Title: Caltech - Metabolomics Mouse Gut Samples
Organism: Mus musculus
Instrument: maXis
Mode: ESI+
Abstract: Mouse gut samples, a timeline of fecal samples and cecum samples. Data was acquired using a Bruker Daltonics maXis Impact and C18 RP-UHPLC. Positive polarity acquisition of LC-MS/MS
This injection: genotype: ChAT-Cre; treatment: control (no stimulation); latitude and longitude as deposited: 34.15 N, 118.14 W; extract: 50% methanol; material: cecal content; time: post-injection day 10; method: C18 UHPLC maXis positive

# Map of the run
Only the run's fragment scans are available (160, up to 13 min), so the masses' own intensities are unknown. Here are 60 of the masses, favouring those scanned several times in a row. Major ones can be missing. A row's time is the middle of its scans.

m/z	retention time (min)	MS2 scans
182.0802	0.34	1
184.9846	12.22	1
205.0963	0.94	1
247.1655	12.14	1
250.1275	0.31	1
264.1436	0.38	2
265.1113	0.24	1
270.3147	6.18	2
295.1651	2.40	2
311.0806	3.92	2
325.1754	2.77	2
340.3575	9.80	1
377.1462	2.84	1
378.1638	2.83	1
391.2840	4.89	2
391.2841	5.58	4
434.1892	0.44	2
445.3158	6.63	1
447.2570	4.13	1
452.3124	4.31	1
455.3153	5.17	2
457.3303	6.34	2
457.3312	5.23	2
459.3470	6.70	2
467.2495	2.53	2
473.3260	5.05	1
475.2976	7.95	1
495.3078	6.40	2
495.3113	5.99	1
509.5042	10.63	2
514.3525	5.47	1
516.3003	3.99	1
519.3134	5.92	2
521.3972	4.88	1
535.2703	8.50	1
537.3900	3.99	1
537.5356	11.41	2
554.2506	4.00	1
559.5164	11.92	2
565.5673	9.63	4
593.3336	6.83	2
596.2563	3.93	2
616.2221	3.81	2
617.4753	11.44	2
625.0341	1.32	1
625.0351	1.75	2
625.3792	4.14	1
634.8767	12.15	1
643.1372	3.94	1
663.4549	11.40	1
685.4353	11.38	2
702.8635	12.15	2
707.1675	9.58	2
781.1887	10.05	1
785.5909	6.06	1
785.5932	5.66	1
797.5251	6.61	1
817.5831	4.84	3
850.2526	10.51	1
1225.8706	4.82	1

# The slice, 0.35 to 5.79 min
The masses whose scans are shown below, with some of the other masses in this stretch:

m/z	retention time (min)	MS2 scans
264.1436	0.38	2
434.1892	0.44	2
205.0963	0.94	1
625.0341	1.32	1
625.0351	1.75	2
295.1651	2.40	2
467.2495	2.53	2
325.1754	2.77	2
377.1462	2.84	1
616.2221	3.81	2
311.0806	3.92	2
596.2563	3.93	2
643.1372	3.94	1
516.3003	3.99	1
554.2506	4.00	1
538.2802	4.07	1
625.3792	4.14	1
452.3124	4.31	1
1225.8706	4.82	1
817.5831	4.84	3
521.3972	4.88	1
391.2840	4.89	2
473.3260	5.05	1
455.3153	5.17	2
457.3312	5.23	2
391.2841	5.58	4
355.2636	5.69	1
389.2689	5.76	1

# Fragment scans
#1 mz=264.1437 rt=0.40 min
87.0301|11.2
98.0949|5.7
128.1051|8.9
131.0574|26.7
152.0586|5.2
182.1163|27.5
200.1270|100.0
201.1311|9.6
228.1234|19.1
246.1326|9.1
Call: Ion C11H22NO6+, likely [M+H]+ of C11H21NO6; structure open. Class: Carboxylic acids and derivatives.
Peak assignments:
246.1326 C11H20NO5+
200.1270 C10H18NO3+
182.1163 C10H16NO2+
128.1051 C7H14NO+
98.0949 C6H12N+
Candidates for C11H21NO6 [M+H]+, with the chance of each:
CC(C)CC(NCC(=O)C(O)C(O)CO)C(=O)O 0.19
CC(C)CC(NCC1(O)OCC(O)C1O)C(=O)O (in silico) 0.16
other 0.65

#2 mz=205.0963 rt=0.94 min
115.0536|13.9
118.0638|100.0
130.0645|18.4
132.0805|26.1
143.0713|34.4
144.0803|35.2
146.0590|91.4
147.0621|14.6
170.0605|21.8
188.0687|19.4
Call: Neutral formula C11H12N2O2 ([M+H]+); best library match Tryptophan, SMILES c1ccc2c(CC(N)C(=O)O)c[nH]c2c1. (Organoheterocyclic compounds > Indoles and derivatives).
Peak assignments:
188.0687 C11H10NO2+
146.0590 C9H8NO+
144.0803 C10H10N+
143.0713 C10H9N+•
132.0805 C9H10N+ (*Cc1c[nH]c2ccccc12)
130.0645 C9H8N+ indolylmethyl (quinolinium)
118.0638 C8H8N+ (*c1c[nH]c2ccccc12)
115.0536 C9H7+

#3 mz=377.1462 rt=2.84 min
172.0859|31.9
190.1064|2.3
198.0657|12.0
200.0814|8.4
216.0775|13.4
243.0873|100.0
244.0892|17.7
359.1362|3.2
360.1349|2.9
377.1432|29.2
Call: [M+H]+ of Riboflavin (C17H20N4O6); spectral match. OC(C(O)CO)C(O)Cn1c2nc(=O)[nH]c(=O)c-2nc2cc(C)c(C)cc21. Belongs to Organoheterocyclic compounds / Pteridines and derivatives.
Peak assignments:
377.1432 C17H21N4O6+ (precursor)
243.0873 C14H13NO3+•
200.0814 C11H10N3O+
198.0657 C11H8N3O+
172.0859 C10H10N3+

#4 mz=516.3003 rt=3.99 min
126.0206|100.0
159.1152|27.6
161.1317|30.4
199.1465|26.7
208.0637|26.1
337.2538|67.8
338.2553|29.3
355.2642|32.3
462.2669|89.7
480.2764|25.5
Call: Ion C26H46NO7S+, likely [M+H]+ of C26H45NO7S; structure open. Class: Steroids and steroid derivatives.
Peak assignments:
480.2764 C26H42NO5S+
355.2642 C21H39O2S+
337.2538 C21H37OS+
199.1465 C15H19+
161.1317 C12H17+
159.1152 C12H15+
126.0206 C2H8NO3S+

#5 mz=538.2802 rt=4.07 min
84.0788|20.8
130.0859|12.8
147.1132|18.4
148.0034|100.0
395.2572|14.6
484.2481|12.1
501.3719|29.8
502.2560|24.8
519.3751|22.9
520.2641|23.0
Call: Comes out with scan 4, and the two masses fit one molecule, C26H45NO7S, as [M+H]+ there and [M+Na]+ here. That would make the ion C26H45NNaO7S+.
Peak assignments:
148.0034 C2H7NNaO3S+
130.0859 C6H12NO2+

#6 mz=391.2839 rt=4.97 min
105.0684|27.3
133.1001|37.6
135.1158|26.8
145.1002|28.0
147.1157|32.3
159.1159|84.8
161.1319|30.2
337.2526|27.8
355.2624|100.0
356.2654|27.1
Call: Composition C24H39O4+; not identified further. Class: Steroids and steroid derivatives.
Peak assignments:
355.2624 C24H35O2+
161.1319 C12H17+
159.1159 C12H15+
147.1157 C11H15+
145.1002 C11H13+
135.1158 C10H15+
133.1001 C10H13+
105.0684 C8H9+

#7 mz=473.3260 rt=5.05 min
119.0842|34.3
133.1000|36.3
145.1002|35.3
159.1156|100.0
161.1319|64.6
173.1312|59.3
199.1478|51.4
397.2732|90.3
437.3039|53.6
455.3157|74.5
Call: Composition C29H45O5+; not identified further.
Peak assignments:
437.3039 C29H41O3+
199.1478 C15H19+
173.1312 C13H17+
161.1319 C12H17+
159.1156 C12H15+
145.1002 C11H13+
133.1000 C10H13+
119.0842 C9H11+

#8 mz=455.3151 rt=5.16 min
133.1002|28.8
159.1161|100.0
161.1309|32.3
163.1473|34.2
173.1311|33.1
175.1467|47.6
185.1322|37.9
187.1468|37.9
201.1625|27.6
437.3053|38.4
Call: Composition C29H43O4+; not identified further.
Peak assignments:
201.1625 C15H21+
187.1468 C14H19+
185.1322 C14H17+
175.1467 C13H19+
173.1311 C13H17+
163.1473 C12H19+
161.1309 C12H17+
159.1161 C12H15+
133.1002 C10H13+

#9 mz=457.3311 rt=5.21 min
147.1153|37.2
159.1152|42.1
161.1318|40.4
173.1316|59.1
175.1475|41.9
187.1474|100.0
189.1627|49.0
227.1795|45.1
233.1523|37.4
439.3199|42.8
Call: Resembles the [M+H-2H2O]+ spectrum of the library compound (CC(CCC(=O)O)C1CCC2C3C(O)C(C)C4CC(O)CCC4(C)C3CC(O)C12C, m/z 387.2894); the precursor differs by +C4H6O. That gives C29H45O4+. The link is tentative.
Peak assignments:
439.3199 C29H43O3+
189.1627 C14H21+
187.1474 C14H19+
175.1475 C13H19+
173.1316 C13H17+
161.1318 C12H17+
159.1152 C12H15+
147.1153 C11H15+

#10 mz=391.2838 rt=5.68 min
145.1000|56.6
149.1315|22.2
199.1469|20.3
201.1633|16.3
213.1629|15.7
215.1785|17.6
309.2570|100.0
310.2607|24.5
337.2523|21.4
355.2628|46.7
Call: Putatively 12-Ketolithocholic acid (C24H38O4, [M+H]+): CC(CCC(=O)O)C1CCC2C3CCC4CC(O)CCC4(C)C3CC(=O)C12C. Class: Steroids and steroid derivatives.
Peak assignments:
309.2570 C23H33+
215.1785 C16H23+
213.1629 C16H21+
201.1633 C15H21+
199.1469 C15H19+
149.1315 C11H17+
145.1000 C11H13+

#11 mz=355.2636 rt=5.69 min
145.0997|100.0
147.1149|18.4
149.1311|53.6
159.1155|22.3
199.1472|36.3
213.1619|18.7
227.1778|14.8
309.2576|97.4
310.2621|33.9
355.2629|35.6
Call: Composition C24H35O2+; not identified further. Class: Steroids and steroid derivatives. May be an in-source fragment.
Peak assignments:
355.2629 C24H35O2+ (precursor)
227.1778 C17H23+
213.1619 C16H21+
199.1472 C15H19+
159.1155 C12H15+
149.1311 C11H17+
147.1149 C11H15+
145.0997 C11H13+

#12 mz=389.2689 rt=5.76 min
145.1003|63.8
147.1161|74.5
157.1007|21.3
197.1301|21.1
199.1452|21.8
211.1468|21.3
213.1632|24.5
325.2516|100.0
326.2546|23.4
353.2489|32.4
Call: Composition C24H37O4+; not identified further. Class: Steroids and steroid derivatives.
Peak assignments:
325.2516 C23H33O+
213.1632 C16H21+
211.1468 C16H19+
157.1007 C12H13+
147.1161 C11H15+
145.1003 C11H13+

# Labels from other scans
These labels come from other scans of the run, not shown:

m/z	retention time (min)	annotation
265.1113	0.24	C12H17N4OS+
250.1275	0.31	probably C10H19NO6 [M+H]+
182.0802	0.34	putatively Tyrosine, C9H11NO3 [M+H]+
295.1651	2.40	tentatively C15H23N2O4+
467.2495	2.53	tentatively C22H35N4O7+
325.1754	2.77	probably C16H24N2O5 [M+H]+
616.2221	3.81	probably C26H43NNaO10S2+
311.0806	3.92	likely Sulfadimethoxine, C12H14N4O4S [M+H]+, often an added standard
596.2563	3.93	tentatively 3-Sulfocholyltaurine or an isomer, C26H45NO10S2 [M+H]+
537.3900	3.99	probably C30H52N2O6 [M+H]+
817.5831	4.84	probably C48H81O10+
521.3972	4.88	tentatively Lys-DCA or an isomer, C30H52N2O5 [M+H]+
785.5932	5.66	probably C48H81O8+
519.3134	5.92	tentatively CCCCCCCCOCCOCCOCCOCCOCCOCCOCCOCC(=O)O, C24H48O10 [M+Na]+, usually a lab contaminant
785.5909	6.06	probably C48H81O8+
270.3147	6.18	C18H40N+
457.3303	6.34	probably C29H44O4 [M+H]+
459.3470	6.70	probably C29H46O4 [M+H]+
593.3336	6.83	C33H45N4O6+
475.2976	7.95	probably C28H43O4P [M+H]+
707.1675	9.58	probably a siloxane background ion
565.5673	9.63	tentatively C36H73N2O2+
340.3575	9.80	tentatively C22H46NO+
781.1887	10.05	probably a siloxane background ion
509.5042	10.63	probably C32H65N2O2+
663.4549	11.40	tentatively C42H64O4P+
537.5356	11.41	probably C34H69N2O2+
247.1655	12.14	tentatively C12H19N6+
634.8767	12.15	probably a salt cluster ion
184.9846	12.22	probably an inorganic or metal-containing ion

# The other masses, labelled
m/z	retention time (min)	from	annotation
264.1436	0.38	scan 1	probably C11H21NO6 [M+H]+
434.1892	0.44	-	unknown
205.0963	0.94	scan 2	putatively Tryptophan, C11H12N2O2 [M+H]+
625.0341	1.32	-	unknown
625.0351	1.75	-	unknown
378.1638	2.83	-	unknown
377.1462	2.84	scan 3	putatively Riboflavin, C17H20N4O6 [M+H]+
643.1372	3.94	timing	probably [2M+Na]+ of the molecule that gives 311.0806 (likely Sulfadimethoxine), often an added standard
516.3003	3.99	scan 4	probably C26H45NO7S [M+H]+
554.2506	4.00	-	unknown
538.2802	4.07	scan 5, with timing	probably [M+Na]+ of the molecule that gives 516.3003 (C26H45NO7S)
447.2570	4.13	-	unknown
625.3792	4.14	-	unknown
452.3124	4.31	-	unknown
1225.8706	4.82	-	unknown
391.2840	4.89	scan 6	C24H39O4+
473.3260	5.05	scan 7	C29H45O5+
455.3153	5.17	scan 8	C29H43O4+
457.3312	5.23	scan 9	C29H45O4+
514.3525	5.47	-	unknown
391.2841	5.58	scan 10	putatively 12-Ketolithocholic acid, C24H38O4 [M+H]+
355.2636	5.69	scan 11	C24H35O2+
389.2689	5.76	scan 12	C24H37O4+
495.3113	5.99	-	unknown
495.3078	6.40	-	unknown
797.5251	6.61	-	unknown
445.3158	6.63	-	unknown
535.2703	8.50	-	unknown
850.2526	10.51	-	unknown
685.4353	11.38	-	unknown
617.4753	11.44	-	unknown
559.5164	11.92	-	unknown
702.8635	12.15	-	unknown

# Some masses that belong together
- At 3.92 min, 2 masses probably come from one molecule, likely Sulfadimethoxine (C12H14N4O4S), often an added standard: 311.0806 [M+H]+ and 643.1372 [2M+Na]+.
- At 3.99 min, 2 masses probably come from one molecule, C26H45NO7S: 516.3003 [M+H]+ and 538.2802 [M+Na]+.